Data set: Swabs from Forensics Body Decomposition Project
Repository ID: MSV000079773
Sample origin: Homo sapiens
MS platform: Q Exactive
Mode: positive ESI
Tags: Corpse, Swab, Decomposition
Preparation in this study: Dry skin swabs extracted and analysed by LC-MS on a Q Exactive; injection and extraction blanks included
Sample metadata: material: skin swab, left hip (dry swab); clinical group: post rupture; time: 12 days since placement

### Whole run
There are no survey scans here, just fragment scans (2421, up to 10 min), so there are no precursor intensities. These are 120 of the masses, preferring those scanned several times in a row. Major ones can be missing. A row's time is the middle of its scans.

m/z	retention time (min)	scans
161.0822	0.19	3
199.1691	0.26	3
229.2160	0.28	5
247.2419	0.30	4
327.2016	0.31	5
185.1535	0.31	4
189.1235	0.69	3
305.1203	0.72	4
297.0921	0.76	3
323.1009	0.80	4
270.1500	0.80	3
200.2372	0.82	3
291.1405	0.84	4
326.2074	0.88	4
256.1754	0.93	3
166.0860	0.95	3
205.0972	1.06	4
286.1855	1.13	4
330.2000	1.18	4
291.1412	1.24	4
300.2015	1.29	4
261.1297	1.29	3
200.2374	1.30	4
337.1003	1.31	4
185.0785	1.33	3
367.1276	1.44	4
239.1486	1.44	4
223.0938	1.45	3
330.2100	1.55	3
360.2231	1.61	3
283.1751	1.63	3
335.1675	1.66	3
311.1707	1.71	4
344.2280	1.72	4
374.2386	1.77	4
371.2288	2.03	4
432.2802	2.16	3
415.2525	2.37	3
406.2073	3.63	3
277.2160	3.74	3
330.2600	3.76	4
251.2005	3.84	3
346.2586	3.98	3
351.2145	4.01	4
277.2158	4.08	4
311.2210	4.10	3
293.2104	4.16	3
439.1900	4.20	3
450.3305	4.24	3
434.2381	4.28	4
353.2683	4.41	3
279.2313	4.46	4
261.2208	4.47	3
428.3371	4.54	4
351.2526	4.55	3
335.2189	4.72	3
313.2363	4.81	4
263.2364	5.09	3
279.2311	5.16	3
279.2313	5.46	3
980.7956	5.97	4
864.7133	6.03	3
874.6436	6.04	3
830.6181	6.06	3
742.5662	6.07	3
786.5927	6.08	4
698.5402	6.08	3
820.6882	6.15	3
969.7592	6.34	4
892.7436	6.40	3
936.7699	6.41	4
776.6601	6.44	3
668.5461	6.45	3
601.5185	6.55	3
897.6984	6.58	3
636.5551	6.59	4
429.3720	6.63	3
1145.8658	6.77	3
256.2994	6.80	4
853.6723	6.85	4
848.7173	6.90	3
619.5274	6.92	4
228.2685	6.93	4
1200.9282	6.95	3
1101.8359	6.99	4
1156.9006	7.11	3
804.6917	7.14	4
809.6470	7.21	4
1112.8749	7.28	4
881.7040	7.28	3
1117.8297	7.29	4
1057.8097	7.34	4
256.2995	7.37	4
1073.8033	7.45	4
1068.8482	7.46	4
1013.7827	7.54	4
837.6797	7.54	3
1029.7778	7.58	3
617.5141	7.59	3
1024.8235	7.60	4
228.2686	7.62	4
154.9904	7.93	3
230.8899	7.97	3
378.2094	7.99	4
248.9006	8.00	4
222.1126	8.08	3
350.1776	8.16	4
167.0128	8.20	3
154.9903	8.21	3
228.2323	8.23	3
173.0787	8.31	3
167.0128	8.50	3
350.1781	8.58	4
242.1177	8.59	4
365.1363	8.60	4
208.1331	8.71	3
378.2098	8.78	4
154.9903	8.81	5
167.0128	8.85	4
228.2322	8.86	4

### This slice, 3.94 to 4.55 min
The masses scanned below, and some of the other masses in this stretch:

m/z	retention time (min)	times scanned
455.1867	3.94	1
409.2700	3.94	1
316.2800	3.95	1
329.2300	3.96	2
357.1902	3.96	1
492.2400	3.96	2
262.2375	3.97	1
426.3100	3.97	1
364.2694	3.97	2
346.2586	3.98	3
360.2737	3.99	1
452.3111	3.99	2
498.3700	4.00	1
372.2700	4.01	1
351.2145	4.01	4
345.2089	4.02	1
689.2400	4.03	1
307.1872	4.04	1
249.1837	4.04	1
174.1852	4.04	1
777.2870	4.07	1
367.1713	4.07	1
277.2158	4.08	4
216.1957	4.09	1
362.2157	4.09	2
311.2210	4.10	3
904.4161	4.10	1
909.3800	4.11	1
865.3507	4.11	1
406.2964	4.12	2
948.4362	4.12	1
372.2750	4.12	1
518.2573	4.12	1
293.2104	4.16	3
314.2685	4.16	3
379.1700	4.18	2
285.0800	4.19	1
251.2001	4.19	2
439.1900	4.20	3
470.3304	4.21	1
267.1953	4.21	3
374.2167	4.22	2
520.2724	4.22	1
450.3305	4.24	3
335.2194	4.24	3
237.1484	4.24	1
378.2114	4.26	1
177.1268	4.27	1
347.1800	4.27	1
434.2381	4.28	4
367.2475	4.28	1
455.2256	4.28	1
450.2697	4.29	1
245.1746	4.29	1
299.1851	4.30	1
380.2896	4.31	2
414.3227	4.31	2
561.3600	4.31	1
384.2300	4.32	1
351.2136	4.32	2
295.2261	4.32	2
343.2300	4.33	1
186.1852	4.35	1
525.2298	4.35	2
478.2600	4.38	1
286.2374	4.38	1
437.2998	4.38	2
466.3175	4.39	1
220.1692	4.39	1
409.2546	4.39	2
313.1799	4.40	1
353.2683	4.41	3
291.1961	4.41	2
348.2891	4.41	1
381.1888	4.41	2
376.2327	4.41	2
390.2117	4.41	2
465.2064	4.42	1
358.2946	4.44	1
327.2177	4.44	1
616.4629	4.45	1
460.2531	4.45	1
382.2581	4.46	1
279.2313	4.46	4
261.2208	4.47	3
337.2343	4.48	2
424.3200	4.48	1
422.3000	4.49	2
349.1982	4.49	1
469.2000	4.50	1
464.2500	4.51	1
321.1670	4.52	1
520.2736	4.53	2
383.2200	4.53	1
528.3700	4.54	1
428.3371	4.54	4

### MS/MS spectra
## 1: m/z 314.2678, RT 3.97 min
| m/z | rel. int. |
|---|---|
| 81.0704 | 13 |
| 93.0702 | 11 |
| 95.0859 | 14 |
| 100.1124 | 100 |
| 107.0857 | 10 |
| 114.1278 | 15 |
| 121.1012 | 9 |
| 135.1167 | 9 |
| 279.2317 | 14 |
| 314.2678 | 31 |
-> Ion formula C18H36NO3+; adduct and structure open. Estimated probability 1.00.
Peaks:
314.2678: C18H36NO3+ precursor
279.2317: C18H31O2+ loss of H2O + NH3
135.1167: C10H15+
107.0857: C8H11+
95.0859: C7H11+
93.0702: C7H9+
81.0704: C6H9+

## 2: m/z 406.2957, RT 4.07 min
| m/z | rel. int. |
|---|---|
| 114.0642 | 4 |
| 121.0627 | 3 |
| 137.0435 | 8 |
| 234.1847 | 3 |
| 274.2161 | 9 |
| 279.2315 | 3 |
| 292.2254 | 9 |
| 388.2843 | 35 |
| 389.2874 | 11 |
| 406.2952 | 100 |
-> Tentative composition C24H40NO4+. Estimated probability 0.79.
Peaks:
406.2952: C24H40NO4+ precursor
388.2843: C24H38NO3+ loss of H2O
279.2315: C18H31O2+
274.2161: C18H28NO+
234.1847: C15H24NO+

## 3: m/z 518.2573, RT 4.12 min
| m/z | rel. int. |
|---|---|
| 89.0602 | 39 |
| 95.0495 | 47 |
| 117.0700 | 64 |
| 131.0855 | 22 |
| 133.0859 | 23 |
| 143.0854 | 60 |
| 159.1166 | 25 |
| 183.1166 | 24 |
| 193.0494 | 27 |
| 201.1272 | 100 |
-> C24H40NO11+; most likely C24H36O11 as [M+NH4]+. No structure assigned. Estimated probability 0.93.
Peaks:
201.1272: C14H17O+
193.0494: C10H9O4+
183.1166: C14H15+
159.1166: C12H15+
143.0854: C11H11+
131.0855: C10H11+
117.0700: C9H9+
95.0495: C6H7O+
89.0602: C4H9O2+

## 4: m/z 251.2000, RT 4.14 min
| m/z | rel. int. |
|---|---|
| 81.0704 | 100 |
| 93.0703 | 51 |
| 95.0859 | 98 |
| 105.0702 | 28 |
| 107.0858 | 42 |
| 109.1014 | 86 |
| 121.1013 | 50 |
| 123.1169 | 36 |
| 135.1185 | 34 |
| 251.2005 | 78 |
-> Ion formula C16H27O2+; adduct and structure open. Estimated probability 1.00. Likely class: Fatty Acyls.
Peaks:
251.2005: C16H27O2+ precursor
123.1169: C9H15+
109.1014: C8H13+
107.0858: C8H11+
105.0702: C8H9+
95.0859: C7H11+
93.0703: C7H9+
81.0704: C6H9+

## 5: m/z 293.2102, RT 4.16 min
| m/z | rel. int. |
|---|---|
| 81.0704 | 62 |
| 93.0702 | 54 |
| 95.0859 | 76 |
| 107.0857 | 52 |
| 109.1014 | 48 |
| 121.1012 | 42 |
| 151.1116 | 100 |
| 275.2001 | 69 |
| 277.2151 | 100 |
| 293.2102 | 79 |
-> Ion formula C18H29O3+; adduct and structure open. Estimated probability 1.00. Likely class: Fatty Acyls.
Peaks:
293.2102: C18H29O3+ precursor
275.2001: C18H27O2+ loss of H2O
151.1116: C10H15O+
109.1014: C8H13+
107.0857: C8H11+
95.0859: C7H11+
93.0702: C7H9+
81.0704: C6H9+

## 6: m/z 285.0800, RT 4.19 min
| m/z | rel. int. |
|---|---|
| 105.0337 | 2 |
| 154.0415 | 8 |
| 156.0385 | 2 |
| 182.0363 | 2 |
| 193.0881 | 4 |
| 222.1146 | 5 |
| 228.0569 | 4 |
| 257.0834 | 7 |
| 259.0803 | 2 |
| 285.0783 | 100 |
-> C16H14ClN2O+; most likely C16H13ClN2O as [M+H]+. No structure assigned. Estimated probability 0.75.
Peaks:
285.0783: C16H14ClN2O+ precursor
257.0834: C15H14ClN2+ loss of CO
228.0569: C14H11ClN+ loss of C2H3NO
222.1146: C15H14N2+•
193.0881: C14H11N+•
182.0363: C9H9ClNO+
154.0415: C8H9ClN+
105.0337: C7H5O+

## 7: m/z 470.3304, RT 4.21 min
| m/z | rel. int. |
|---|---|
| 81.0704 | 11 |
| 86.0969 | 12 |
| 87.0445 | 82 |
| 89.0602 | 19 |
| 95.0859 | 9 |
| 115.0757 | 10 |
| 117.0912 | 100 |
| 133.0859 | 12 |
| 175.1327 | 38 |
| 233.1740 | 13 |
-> C22H48NO9+; most likely C22H44O9 as [M+NH4]+. No structure assigned. Estimated probability 0.93. Likely class: Organooxygen compounds.
Peaks:
233.1740: C12H25O4+
175.1327: C9H19O3+
117.0912: C6H13O2+
115.0757: C6H11O2+
95.0859: C7H11+
89.0602: C4H9O2+
87.0445: C4H7O2+
81.0704: C6H9+

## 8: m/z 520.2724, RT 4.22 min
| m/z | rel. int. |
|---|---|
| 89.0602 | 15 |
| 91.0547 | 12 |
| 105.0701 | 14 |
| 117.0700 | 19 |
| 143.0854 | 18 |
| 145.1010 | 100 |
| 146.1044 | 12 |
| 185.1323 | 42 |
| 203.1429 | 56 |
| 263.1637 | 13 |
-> C24H42NO11+; most likely C24H38O11 as [M+NH4]+. No structure assigned. Estimated probability 0.93.
Peaks:
263.1637: C16H23O3+
203.1429: C14H19O+
185.1323: C14H17+
145.1010: C11H13+
143.0854: C11H11+
117.0700: C9H9+
105.0701: C8H9+
91.0547: C7H7+
89.0602: C4H9O2+

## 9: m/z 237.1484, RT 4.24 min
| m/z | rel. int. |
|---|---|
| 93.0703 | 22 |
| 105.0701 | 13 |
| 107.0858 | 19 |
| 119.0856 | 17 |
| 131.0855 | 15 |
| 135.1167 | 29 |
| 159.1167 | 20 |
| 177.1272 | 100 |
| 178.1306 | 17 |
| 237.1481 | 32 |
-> Ion formula C14H21O3+; adduct and structure open. Estimated probability 1.00.
Peaks:
237.1481: C14H21O3+ precursor
177.1272: C12H17O+ loss of C2H4O2
159.1167: C12H15+ loss of C2H6O3
135.1167: C10H15+
131.0855: C10H11+
119.0856: C9H11+
107.0858: C8H11+
105.0701: C8H9+
93.0703: C7H9+

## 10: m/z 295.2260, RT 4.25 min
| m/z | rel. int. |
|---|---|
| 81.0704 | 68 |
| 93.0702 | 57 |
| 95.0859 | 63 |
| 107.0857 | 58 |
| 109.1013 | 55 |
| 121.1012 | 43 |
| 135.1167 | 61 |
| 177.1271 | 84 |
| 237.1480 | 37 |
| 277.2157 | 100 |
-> Ion formula C18H31O3+; adduct and structure open. Estimated probability 1.00.
Peaks:
277.2157: C18H29O2+ loss of H2O
237.1480: C14H21O3+ loss of C4H10
177.1271: C12H17O+
135.1167: C10H15+
109.1013: C8H13+
107.0857: C8H11+
95.0859: C7H11+
93.0702: C7H9+
81.0704: C6H9+

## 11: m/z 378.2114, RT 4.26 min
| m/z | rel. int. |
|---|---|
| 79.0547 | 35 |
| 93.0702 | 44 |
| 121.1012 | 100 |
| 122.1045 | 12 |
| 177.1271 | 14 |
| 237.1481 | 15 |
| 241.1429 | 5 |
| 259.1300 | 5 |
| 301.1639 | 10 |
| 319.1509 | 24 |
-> C17H32NO8+; most likely C17H28O8 as [M+NH4]+. No structure assigned. Estimated probability 0.99. Likely class: Carboxylic acids and derivatives.
Peaks:
301.1639: C15H25O6+ loss of C2H7NO2
241.1429: C13H21O4+
237.1481: C14H21O3+
177.1271: C12H17O+
93.0702: C7H9+
79.0547: C6H7+
Structure candidates for C17H28O8 [M+NH4]+, most likely first:
4,6,8-triacetyloxynonan-2-yl acetate, CC(=O)OC(C)CC(CC(CC(C)OC(C)=O)OC(C)=O)OC(C)=O: 21%
[5-acetyloxy-3,3-bis(2-acetyloxyethyl)pentyl] acetate, CC(=O)OCCC(CCOC(C)=O)(CCOC(C)=O)CCOC(C)=O: 14%
[(2R,3R,4R,5S)-3,4,5-triacetyloxynonan-2-yl] acetate, CCCCC(OC(C)=O)C(OC(C)=O)C(OC(C)=O)C(C)OC(C)=O: 6%
other: 59%

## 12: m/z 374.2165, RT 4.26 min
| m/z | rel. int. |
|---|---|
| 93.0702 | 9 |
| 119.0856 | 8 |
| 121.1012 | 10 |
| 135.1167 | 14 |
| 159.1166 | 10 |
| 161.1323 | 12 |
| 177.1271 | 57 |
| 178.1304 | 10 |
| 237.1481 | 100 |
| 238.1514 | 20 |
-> C18H32NO7+; most likely C18H28O7 as [M+NH4]+. No structure assigned. Estimated probability 0.96.
Peaks:
237.1481: C14H21O3+
177.1271: C12H17O+
161.1323: C12H17+
159.1166: C12H15+
135.1167: C10H15+
119.0856: C9H11+
93.0702: C7H9+

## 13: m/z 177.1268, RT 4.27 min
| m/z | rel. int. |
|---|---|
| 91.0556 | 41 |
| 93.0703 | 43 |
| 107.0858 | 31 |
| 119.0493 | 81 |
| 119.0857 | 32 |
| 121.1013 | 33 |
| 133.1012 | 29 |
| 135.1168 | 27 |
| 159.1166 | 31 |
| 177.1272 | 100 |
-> Ion formula C12H17O+; adduct and structure open. Estimated probability 1.00.
Peaks:
177.1272: C12H17O+ precursor
159.1166: C12H15+ loss of H2O
135.1168: C10H15+ loss of C2H2O
119.0857: C9H11+ loss of C3H6O
119.0493: C8H7O+ loss of C4H10
107.0858: C8H11+ loss of C4H6O
93.0703: C7H9+ loss of C5H8O

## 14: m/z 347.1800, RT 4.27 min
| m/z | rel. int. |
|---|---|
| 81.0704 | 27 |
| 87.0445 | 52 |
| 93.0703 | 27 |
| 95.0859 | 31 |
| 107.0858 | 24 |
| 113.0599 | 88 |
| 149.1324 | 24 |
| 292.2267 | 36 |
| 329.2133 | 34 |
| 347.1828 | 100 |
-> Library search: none. Formula: undetermined. Fragments with one fitting formula: 149.1324 C11H17+, 113.0599 C6H9O2+, 107.0858 C8H11+, 95.0859 C7H11+, 93.0703 C7H9+, 87.0445 C4H7O2+, 81.0704 C6H9+.

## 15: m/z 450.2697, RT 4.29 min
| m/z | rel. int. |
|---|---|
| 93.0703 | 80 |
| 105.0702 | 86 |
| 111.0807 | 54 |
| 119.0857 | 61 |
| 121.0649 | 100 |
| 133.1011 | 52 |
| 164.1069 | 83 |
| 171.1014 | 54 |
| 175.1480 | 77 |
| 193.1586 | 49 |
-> Ion formula C21H40NO9+; adduct and structure open. Estimated probability 0.98. Likely class: Carboxylic acids and derivatives.
Peaks:
193.1586: C13H21O+
175.1480: C13H19+
171.1014: C9H15O3+
164.1069: C10H14NO+
121.0649: C8H9O+
119.0857: C9H11+
111.0807: C7H11O+
105.0702: C8H9+
93.0703: C7H9+

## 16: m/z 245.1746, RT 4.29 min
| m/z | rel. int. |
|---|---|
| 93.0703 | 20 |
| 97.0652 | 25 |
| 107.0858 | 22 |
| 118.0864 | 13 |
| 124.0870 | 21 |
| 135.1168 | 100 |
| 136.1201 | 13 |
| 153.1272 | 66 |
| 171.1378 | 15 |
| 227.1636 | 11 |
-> C13H25O4+; most likely C13H24O4 as [M+H]+. No structure assigned. Estimated probability 0.94.
Peaks:
227.1636: C13H23O3+ loss of H2O
171.1378: C10H19O2+ loss of C3H6O2
153.1272: C10H17O+ loss of C3H8O3
135.1168: C10H15+
107.0858: C8H11+
97.0652: C6H9O+
93.0703: C7H9+

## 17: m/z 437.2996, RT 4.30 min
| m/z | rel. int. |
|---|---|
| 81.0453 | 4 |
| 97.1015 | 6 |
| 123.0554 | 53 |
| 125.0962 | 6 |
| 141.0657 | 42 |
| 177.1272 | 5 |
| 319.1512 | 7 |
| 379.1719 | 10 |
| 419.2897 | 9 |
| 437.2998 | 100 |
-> C24H41N2O5+; most likely C24H40N2O5 as [M+H]+. No structure assigned. Estimated probability 0.74.
Peaks:
437.2998: C24H41N2O5+ precursor
419.2897: C24H39N2O4+ loss of H2O
177.1272: C12H17O+
141.0657: C6H9N2O2+
125.0962: C8H13O+
123.0554: C6H7N2O+
97.1015: C7H13+
81.0453: C4H5N2+

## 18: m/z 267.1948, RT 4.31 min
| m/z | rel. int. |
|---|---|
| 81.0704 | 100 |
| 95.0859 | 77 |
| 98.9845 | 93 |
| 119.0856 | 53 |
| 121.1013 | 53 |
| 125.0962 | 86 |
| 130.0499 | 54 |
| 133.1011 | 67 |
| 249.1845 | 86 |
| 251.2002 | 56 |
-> Ion formula C16H27O3+; adduct and structure open. Estimated probability 0.99.
Peaks:
249.1845: C16H25O2+ loss of H2O
125.0962: C8H13O+
119.0856: C9H11+
95.0859: C7H11+
81.0704: C6H9+

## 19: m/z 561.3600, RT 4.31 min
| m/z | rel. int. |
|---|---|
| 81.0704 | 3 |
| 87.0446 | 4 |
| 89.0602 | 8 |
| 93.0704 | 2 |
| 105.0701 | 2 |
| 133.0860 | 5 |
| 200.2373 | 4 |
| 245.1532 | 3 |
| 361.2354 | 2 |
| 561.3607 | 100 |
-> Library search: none. Formula: undetermined. Fragments with one fitting formula: 105.0701 C8H9+, 93.0704 C7H9+, 89.0602 C4H9O2+, 87.0446 C4H7O2+, 81.0704 C6H9+. Often a marker: 89.0602 (polyethylene glycol unit); isomers are possible.

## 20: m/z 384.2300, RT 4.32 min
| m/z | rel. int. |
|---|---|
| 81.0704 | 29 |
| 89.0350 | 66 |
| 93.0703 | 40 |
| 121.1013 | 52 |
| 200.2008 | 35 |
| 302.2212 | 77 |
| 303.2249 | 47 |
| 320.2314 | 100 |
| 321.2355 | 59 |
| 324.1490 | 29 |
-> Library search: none. Formula: undetermined. Fragments with one fitting formula: 93.0703 C7H9+, 81.0704 C6H9+.

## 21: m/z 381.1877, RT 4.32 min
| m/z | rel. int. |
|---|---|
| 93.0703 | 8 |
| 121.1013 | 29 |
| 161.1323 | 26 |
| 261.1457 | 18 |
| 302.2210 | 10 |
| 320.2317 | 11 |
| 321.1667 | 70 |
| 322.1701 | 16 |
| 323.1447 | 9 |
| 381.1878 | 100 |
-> C18H30NaO7+; most likely C18H30O7 as [M+Na]+. No structure assigned. Estimated probability 0.97.
Peaks:
381.1878: C18H30NaO7+ precursor
321.1667: C16H26NaO5+ loss of C2H4O2
261.1457: C14H22NaO3+
161.1323: C12H17+
93.0703: C7H9+

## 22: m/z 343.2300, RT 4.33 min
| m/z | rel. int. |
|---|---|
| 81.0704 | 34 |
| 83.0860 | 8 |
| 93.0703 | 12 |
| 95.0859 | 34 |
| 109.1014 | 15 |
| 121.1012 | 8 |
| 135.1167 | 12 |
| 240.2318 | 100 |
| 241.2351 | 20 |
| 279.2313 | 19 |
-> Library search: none. Formula: undetermined. Fragments with one fitting formula: 135.1167 C10H15+, 109.1014 C8H13+, 95.0859 C7H11+, 93.0703 C7H9+, 83.0860 C6H11+, 81.0704 C6H9+.

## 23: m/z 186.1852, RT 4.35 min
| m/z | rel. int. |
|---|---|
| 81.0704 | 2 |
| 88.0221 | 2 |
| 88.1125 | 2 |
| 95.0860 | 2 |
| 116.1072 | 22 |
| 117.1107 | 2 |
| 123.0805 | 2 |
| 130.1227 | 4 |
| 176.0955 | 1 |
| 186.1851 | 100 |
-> C11H24NO+; most likely C11H23NO as [M+H]+. No structure assigned. Estimated probability 0.98.
Peaks:
186.1851: C11H24NO+ precursor
130.1227: C7H16NO+ loss of C4H8
116.1072: C6H14NO+ loss of C5H10
95.0860: C7H11+
88.1125: C5H14N+ loss of C6H10O
81.0704: C6H9+

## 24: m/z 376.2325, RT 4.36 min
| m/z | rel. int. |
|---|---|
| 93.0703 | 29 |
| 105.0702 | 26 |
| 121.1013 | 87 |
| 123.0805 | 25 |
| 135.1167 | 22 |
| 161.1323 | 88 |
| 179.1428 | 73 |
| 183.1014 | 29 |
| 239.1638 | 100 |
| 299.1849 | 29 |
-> Comes out with scan 21, and the two masses fit one molecule, C18H30O7, as [M+Na]+ there and [M+NH4]+ here. So this ion is probably C18H34NO7+.
Peaks:
299.1849: C16H27O5+ loss of C2H7NO2
239.1638: C14H23O3+
183.1014: C10H15O3+
179.1428: C12H19O+
161.1323: C12H17+
135.1167: C10H15+
123.0805: C8H11O+
105.0702: C8H9+
93.0703: C7H9+

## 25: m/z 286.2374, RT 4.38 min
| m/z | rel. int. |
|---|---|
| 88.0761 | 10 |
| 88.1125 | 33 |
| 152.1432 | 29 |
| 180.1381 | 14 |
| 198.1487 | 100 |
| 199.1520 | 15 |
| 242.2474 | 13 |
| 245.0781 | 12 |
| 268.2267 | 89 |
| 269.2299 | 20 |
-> C16H32NO3+; most likely C16H31NO3 as [M+H]+. No structure assigned. Estimated probability 0.99.
Peaks:
268.2267: C16H30NO2+ loss of H2O
242.2474: C15H32NO+ loss of CO2
198.1487: C11H20NO2+ loss of C5H12O
152.1432: C10H18N+
88.1125: C5H14N+
88.0761: C4H10NO+
Structure candidates for C16H31NO3 [M+H]+, most likely first:
CCCCCNC(=O)CCCCCCCCCC(=O)O (in silico): 6%
CCC(C)CNC(=O)CCCCCCCCCC(=O)O (in silico): 4%
other: 90%

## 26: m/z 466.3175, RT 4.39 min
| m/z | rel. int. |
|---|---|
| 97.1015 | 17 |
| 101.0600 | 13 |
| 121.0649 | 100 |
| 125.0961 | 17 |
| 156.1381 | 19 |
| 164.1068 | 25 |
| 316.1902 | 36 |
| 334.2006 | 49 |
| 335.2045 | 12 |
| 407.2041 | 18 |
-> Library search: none. Ranked ion formulas (unconfirmed): C26H44NO6+, score 0.55. Under C26H44NO6+: assigned product ions: 334.2006 C19H28NO4+, 164.1068 C10H14NO+, 156.1381 C9H18NO+, 125.0961 C8H13O+, 121.0649 C8H9O+, 101.0600 C5H9O2+, 97.1015 C7H13+.

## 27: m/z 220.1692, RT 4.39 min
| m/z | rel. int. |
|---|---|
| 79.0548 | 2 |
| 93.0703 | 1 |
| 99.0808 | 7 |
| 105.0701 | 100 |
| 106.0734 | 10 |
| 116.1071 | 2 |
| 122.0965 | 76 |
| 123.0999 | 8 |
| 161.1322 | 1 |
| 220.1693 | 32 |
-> C14H22NO+; most likely C14H21NO as [M+H]+. No structure assigned. Estimated probability 1.00. Likely class: Fatty Acyls.
Peaks:
220.1693: C14H22NO+ precursor
122.0965: C8H12N+ loss of C6H10O
105.0701: C8H9+
99.0808: C6H11O+
Structure candidates for C14H21NO [M+H]+, most likely first:
3-methyl-N-(2-phenylethyl)pentanamide, CCC(C)CC(=O)NCCc1ccccc1: 13%
Phenylethylamide 219.2, CCCCCC(=O)NCCc1ccccc1: 9%
other: 78%

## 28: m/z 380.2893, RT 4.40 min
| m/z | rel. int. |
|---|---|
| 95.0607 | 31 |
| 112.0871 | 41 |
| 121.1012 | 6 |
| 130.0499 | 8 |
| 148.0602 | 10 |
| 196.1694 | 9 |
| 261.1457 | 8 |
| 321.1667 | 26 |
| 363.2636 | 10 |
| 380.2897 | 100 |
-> C21H38N3O3+; most likely C21H37N3O3 as [M+H]+. No structure assigned. Estimated probability 0.78.
Peaks:
380.2897: C21H38N3O3+ precursor
363.2636: C21H35N2O3+ loss of NH3
196.1694: C12H22NO+
130.0499: C5H8NO3+
112.0871: C5H10N3+
95.0607: C5H7N2+
Structure candidates for C21H37N3O3 [M+H]+, most likely first:
His-C15:0, CCCCCCCCCCCCCCC(=O)NC(Cc1ncc[nH]1)C(=O)O: 12%
3-(1H-imidazol-5-yl)-2-(pentadecanoylamino)propanoic acid, CCCCCCCCCCCCCCC(=O)NC(Cc1cnc[nH]1)C(=O)O (in silico): 6%
other: 82%

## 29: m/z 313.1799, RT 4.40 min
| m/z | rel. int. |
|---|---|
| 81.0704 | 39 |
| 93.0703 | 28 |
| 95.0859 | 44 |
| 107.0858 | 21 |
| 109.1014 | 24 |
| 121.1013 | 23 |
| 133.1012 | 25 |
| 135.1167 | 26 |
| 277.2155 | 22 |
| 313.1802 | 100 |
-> Tentative composition C20H25O3+. Estimated probability 0.83.
Peaks:
313.1802: C20H25O3+ precursor
135.1167: C10H15+
109.1014: C8H13+
107.0858: C8H11+
95.0859: C7H11+
93.0703: C7H9+
81.0704: C6H9+

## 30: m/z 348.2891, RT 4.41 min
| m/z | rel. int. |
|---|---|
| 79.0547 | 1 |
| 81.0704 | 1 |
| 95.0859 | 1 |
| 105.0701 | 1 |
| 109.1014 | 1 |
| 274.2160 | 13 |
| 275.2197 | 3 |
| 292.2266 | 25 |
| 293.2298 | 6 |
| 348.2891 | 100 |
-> Ion formula C22H38NO2+; adduct and structure open. Estimated probability 1.00.
Peaks:
348.2891: C22H38NO2+ precursor
292.2266: C18H30NO2+ loss of C4H8
274.2160: C18H28NO+ loss of C4H10O

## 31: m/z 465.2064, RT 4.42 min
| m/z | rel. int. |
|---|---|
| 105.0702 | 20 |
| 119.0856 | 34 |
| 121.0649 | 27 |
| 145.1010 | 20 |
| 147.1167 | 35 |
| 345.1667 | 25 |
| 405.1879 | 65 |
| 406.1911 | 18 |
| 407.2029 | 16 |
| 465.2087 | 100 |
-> C22H34NaO9+; most likely C22H34O9 as [M+Na]+. No structure assigned. Estimated probability 0.95.
Peaks:
465.2087: C22H34NaO9+ precursor
407.2029: C20H32NaO7+ loss of C2H2O2
405.1879: C20H30NaO7+ loss of C2H4O2
345.1667: C18H26NaO5+
147.1167: C11H15+
145.1010: C11H13+
121.0649: C8H9O+
119.0856: C9H11+
105.0702: C8H9+

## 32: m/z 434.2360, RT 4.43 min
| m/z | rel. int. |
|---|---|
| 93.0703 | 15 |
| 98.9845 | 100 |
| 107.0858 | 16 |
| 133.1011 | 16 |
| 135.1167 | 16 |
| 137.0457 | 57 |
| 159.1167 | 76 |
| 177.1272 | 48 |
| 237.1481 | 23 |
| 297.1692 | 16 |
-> C20H36NO9+; most likely C20H32O9 as [M+NH4]+. No structure assigned. Estimated probability 0.93.
Peaks:
297.1692: C16H25O5+
237.1481: C14H21O3+
177.1272: C12H17O+
159.1167: C12H15+
137.0457: C4H9O5+
135.1167: C10H15+
107.0858: C8H11+
93.0703: C7H9+

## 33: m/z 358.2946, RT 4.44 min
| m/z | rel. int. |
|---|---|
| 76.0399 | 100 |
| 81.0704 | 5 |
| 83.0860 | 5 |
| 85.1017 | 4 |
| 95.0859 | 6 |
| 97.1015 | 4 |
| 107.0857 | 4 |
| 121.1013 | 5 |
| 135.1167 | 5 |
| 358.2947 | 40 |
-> Ion formula C20H40NO4+; adduct and structure open. Estimated probability 1.00. Likely class: Carboxylic acids and derivatives.
Peaks:
358.2947: C20H40NO4+ precursor
135.1167: C10H15+
107.0857: C8H11+
97.1015: C7H13+
95.0859: C7H11+
83.0860: C6H11+
81.0704: C6H9+
76.0399: C2H6NO2+

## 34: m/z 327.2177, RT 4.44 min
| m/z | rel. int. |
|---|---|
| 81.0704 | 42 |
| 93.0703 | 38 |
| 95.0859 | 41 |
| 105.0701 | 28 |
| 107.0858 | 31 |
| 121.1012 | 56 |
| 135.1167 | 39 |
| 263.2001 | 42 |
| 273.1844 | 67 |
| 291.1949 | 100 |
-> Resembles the [M+H-H2O]+ spectrum of FA 18:2;O3 (m/z 311.2217); the precursor differs by +O. (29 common, 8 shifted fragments) Ion formula C18H31O5+. Probably an extra oxygen (hydroxylated or oxidized form); the site is not known. The link is tentative.
Peaks:
291.1949: C18H27O3+ loss of 2 H2O
273.1844: C18H25O2+ loss of 3 H2O
135.1167: C10H15+
107.0858: C8H11+
105.0701: C8H9+
95.0859: C7H11+
93.0703: C7H9+
81.0704: C6H9+

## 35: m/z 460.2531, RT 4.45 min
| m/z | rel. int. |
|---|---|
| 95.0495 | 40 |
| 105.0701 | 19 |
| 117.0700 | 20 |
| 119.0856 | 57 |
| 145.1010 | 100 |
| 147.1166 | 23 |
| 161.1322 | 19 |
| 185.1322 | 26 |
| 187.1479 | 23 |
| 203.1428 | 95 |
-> C22H38NO9+; most likely C22H34O9 as [M+NH4]+. No structure assigned. Estimated probability 0.95.
Peaks:
203.1428: C14H19O+
187.1479: C14H19+
185.1322: C14H17+
161.1322: C12H17+
147.1166: C11H15+
145.1010: C11H13+
119.0856: C9H11+
117.0700: C9H9+
105.0701: C8H9+
95.0495: C6H7O+

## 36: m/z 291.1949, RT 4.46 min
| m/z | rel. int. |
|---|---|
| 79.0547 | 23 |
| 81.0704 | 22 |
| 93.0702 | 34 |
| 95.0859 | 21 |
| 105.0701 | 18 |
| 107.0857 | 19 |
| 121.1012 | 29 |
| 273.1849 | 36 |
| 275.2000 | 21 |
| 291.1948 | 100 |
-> Ion formula C18H27O3+; adduct and structure open. Estimated probability 1.00.
Peaks:
291.1948: C18H27O3+ precursor
273.1849: C18H25O2+ loss of H2O
107.0857: C8H11+
105.0701: C8H9+
95.0859: C7H11+
93.0702: C7H9+
81.0704: C6H9+
79.0547: C6H7+

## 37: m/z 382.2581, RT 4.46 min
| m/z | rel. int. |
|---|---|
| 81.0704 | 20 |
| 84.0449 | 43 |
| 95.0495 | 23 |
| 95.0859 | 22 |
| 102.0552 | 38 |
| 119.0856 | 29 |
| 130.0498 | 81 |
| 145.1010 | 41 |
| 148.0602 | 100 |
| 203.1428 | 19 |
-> C21H36NO5+; most likely C21H35NO5 as [M+H]+. No structure assigned. Estimated probability 0.92. Likely class: Carboxylic acids and derivatives.
Peaks:
203.1428: C14H19O+
148.0602: C5H10NO4+
145.1010: C11H13+
130.0498: C5H8NO3+
119.0856: C9H11+
102.0552: C4H8NO2+
95.0859: C7H11+
95.0495: C6H7O+
84.0449: C4H6NO+
81.0704: C6H9+

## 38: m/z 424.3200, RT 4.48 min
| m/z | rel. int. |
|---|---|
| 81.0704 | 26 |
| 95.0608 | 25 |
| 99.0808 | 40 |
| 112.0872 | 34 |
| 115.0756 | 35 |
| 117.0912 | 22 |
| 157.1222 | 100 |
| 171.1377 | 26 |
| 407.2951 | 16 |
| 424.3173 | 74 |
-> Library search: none. Ranked ion formulas (unconfirmed): C28H42NO2+, score 0.61. Under C28H42NO2+: assigned ions: 407.2951 C28H39O2+, 171.1377 C10H19O2+, 157.1222 C9H17O2+, 117.0912 C6H13O2+, 115.0756 C6H11O2+, 99.0808 C6H11O+, 81.0704 C6H9+. Neutral losses: NH3 to 407.2951.

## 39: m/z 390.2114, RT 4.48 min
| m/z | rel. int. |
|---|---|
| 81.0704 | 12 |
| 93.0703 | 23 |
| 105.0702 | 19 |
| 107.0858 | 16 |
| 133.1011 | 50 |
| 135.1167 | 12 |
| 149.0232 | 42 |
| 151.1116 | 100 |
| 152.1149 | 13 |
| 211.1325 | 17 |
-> C18H32NO8+; most likely C18H28O8 as [M+NH4]+. No structure assigned. Estimated probability 0.97. Likely class: Carboxylic acids and derivatives.
Peaks:
211.1325: C12H19O3+
151.1116: C10H15O+
149.0232: C8H5O3+
135.1167: C10H15+
107.0858: C8H11+
105.0702: C8H9+
93.0703: C7H9+
81.0704: C6H9+

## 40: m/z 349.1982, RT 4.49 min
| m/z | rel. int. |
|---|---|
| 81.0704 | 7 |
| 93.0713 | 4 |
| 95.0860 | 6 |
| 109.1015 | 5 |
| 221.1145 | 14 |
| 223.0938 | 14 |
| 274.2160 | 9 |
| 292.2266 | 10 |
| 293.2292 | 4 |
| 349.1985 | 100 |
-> C18H30NaO5+; most likely C18H30O5 as [M+Na]+. No structure assigned. Estimated probability 0.97.
Peaks:
349.1985: C18H30NaO5+ precursor
223.0938: C10H16NaO4+
221.1145: C11H18NaO3+
109.1015: C8H13+
95.0860: C7H11+
81.0704: C6H9+

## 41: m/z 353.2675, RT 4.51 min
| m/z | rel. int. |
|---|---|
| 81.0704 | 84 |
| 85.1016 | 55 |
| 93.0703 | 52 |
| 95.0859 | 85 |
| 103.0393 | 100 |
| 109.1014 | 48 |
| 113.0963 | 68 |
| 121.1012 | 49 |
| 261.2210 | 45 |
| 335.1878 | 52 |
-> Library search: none. Formula: undetermined. Fragments with one fitting formula: 113.0963 C7H13O+, 109.1014 C8H13+, 103.0393 C4H7O3+, 95.0859 C7H11+, 93.0703 C7H9+, 85.1016 C6H13+, 81.0704 C6H9+.

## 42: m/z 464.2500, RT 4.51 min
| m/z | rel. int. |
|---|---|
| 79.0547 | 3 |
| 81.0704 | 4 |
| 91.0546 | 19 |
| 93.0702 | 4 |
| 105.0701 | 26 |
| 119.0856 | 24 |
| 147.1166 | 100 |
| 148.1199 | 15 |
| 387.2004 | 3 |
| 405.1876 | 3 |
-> C21H38NO10+; most likely C21H34O10 as [M+NH4]+. No structure assigned. Estimated probability 0.95. Likely class: Carboxylic acids and derivatives.
Peaks:
147.1166: C11H15+
119.0856: C9H11+
105.0701: C8H9+
91.0546: C7H7+
81.0704: C6H9+

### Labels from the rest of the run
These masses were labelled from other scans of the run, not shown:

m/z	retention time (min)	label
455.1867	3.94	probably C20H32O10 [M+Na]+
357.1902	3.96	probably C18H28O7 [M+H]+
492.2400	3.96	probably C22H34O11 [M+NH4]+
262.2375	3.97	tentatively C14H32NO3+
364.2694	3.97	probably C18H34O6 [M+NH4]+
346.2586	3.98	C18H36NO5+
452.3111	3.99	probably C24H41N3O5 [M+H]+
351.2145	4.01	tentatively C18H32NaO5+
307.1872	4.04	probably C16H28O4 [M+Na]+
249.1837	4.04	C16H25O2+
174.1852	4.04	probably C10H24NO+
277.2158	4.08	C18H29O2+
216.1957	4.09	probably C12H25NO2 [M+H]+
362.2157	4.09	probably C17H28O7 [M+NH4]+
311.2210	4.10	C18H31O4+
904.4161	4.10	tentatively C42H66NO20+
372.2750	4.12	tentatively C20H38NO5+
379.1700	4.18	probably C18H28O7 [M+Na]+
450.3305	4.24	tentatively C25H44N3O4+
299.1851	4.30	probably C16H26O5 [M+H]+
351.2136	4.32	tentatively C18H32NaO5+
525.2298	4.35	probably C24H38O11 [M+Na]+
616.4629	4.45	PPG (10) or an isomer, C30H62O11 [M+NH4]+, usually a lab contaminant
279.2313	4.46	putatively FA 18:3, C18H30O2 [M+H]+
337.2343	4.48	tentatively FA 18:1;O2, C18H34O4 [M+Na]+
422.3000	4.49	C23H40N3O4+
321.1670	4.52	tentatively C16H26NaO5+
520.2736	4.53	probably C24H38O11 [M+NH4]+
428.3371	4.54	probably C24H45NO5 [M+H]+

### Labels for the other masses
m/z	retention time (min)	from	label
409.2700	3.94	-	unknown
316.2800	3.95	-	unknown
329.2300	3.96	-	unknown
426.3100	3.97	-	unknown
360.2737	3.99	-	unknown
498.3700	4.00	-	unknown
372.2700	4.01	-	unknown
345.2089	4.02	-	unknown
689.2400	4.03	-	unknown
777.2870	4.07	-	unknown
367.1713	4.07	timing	probably [M+Na]+ of the molecule that gives 362.2157 (C17H28O7)
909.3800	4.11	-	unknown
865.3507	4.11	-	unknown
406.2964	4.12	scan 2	tentatively C24H40NO4+
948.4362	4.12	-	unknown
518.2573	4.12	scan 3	probably C24H36O11 [M+NH4]+
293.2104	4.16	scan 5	C18H29O3+
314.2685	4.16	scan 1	C18H36NO3+
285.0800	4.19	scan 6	probably C16H13ClN2O [M+H]+
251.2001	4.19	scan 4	C16H27O2+
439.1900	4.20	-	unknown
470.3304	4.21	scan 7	probably C22H44O9 [M+NH4]+
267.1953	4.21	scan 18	C16H27O3+
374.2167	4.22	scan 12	probably C18H28O7 [M+NH4]+
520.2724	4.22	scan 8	probably C24H38O11 [M+NH4]+
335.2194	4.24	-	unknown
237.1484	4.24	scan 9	C14H21O3+
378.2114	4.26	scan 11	probably C17H28O8 [M+NH4]+
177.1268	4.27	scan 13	C12H17O+
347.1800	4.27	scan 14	unknown
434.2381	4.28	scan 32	probably C20H32O9 [M+NH4]+
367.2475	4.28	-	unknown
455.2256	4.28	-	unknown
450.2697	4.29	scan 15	C21H40NO9+
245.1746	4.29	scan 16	probably C13H24O4 [M+H]+
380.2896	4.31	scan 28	probably C21H37N3O3 [M+H]+
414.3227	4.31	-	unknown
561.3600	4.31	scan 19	unknown
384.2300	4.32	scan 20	unknown
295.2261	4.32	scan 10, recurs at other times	C18H31O3+ (perhaps background, or a peak's tail)
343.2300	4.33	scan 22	unknown
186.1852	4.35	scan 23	probably C11H23NO [M+H]+
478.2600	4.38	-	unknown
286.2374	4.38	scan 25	probably C16H31NO3 [M+H]+
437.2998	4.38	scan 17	probably C24H40N2O5 [M+H]+
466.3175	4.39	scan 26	unknown
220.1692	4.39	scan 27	probably C14H21NO [M+H]+
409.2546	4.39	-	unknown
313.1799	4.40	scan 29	tentatively C20H25O3+
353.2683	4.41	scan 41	unknown
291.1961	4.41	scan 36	C18H27O3+
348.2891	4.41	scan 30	C22H38NO2+
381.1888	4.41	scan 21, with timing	probably [M+Na]+ of the molecule that gives 376.2327 (C18H30O7)
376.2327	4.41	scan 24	probably C18H30O7 [M+NH4]+
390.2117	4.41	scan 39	probably C18H28O8 [M+NH4]+
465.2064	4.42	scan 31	probably C22H34O9 [M+Na]+
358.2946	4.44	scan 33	C20H40NO4+
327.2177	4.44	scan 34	C18H31O5+
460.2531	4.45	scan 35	probably C22H34O9 [M+NH4]+
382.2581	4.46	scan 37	probably C21H35NO5 [M+H]+
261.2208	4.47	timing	probably [M+H-H2O]+ of the molecule that gives 279.2313 (putatively FA 18:3)
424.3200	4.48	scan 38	unknown
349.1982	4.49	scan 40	probably C18H30O5 [M+Na]+
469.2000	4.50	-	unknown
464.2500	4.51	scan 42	probably C21H34O10 [M+NH4]+
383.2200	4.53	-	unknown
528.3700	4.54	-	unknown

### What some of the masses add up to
- At 4.09 min, 2 masses probably come from one molecule, C17H28O7: 362.2157 [M+NH4]+ and 367.1713 [M+Na]+.
- At 4.41 min, 2 masses probably come from one molecule, C18H30O7: 376.2327 [M+NH4]+ and 381.1888 [M+Na]+.
- At 4.46 min, 2 masses probably come from one molecule, putatively FA 18:3 (C18H30O2): 279.2313 [M+H]+ and 261.2208 [M+H-H2O]+.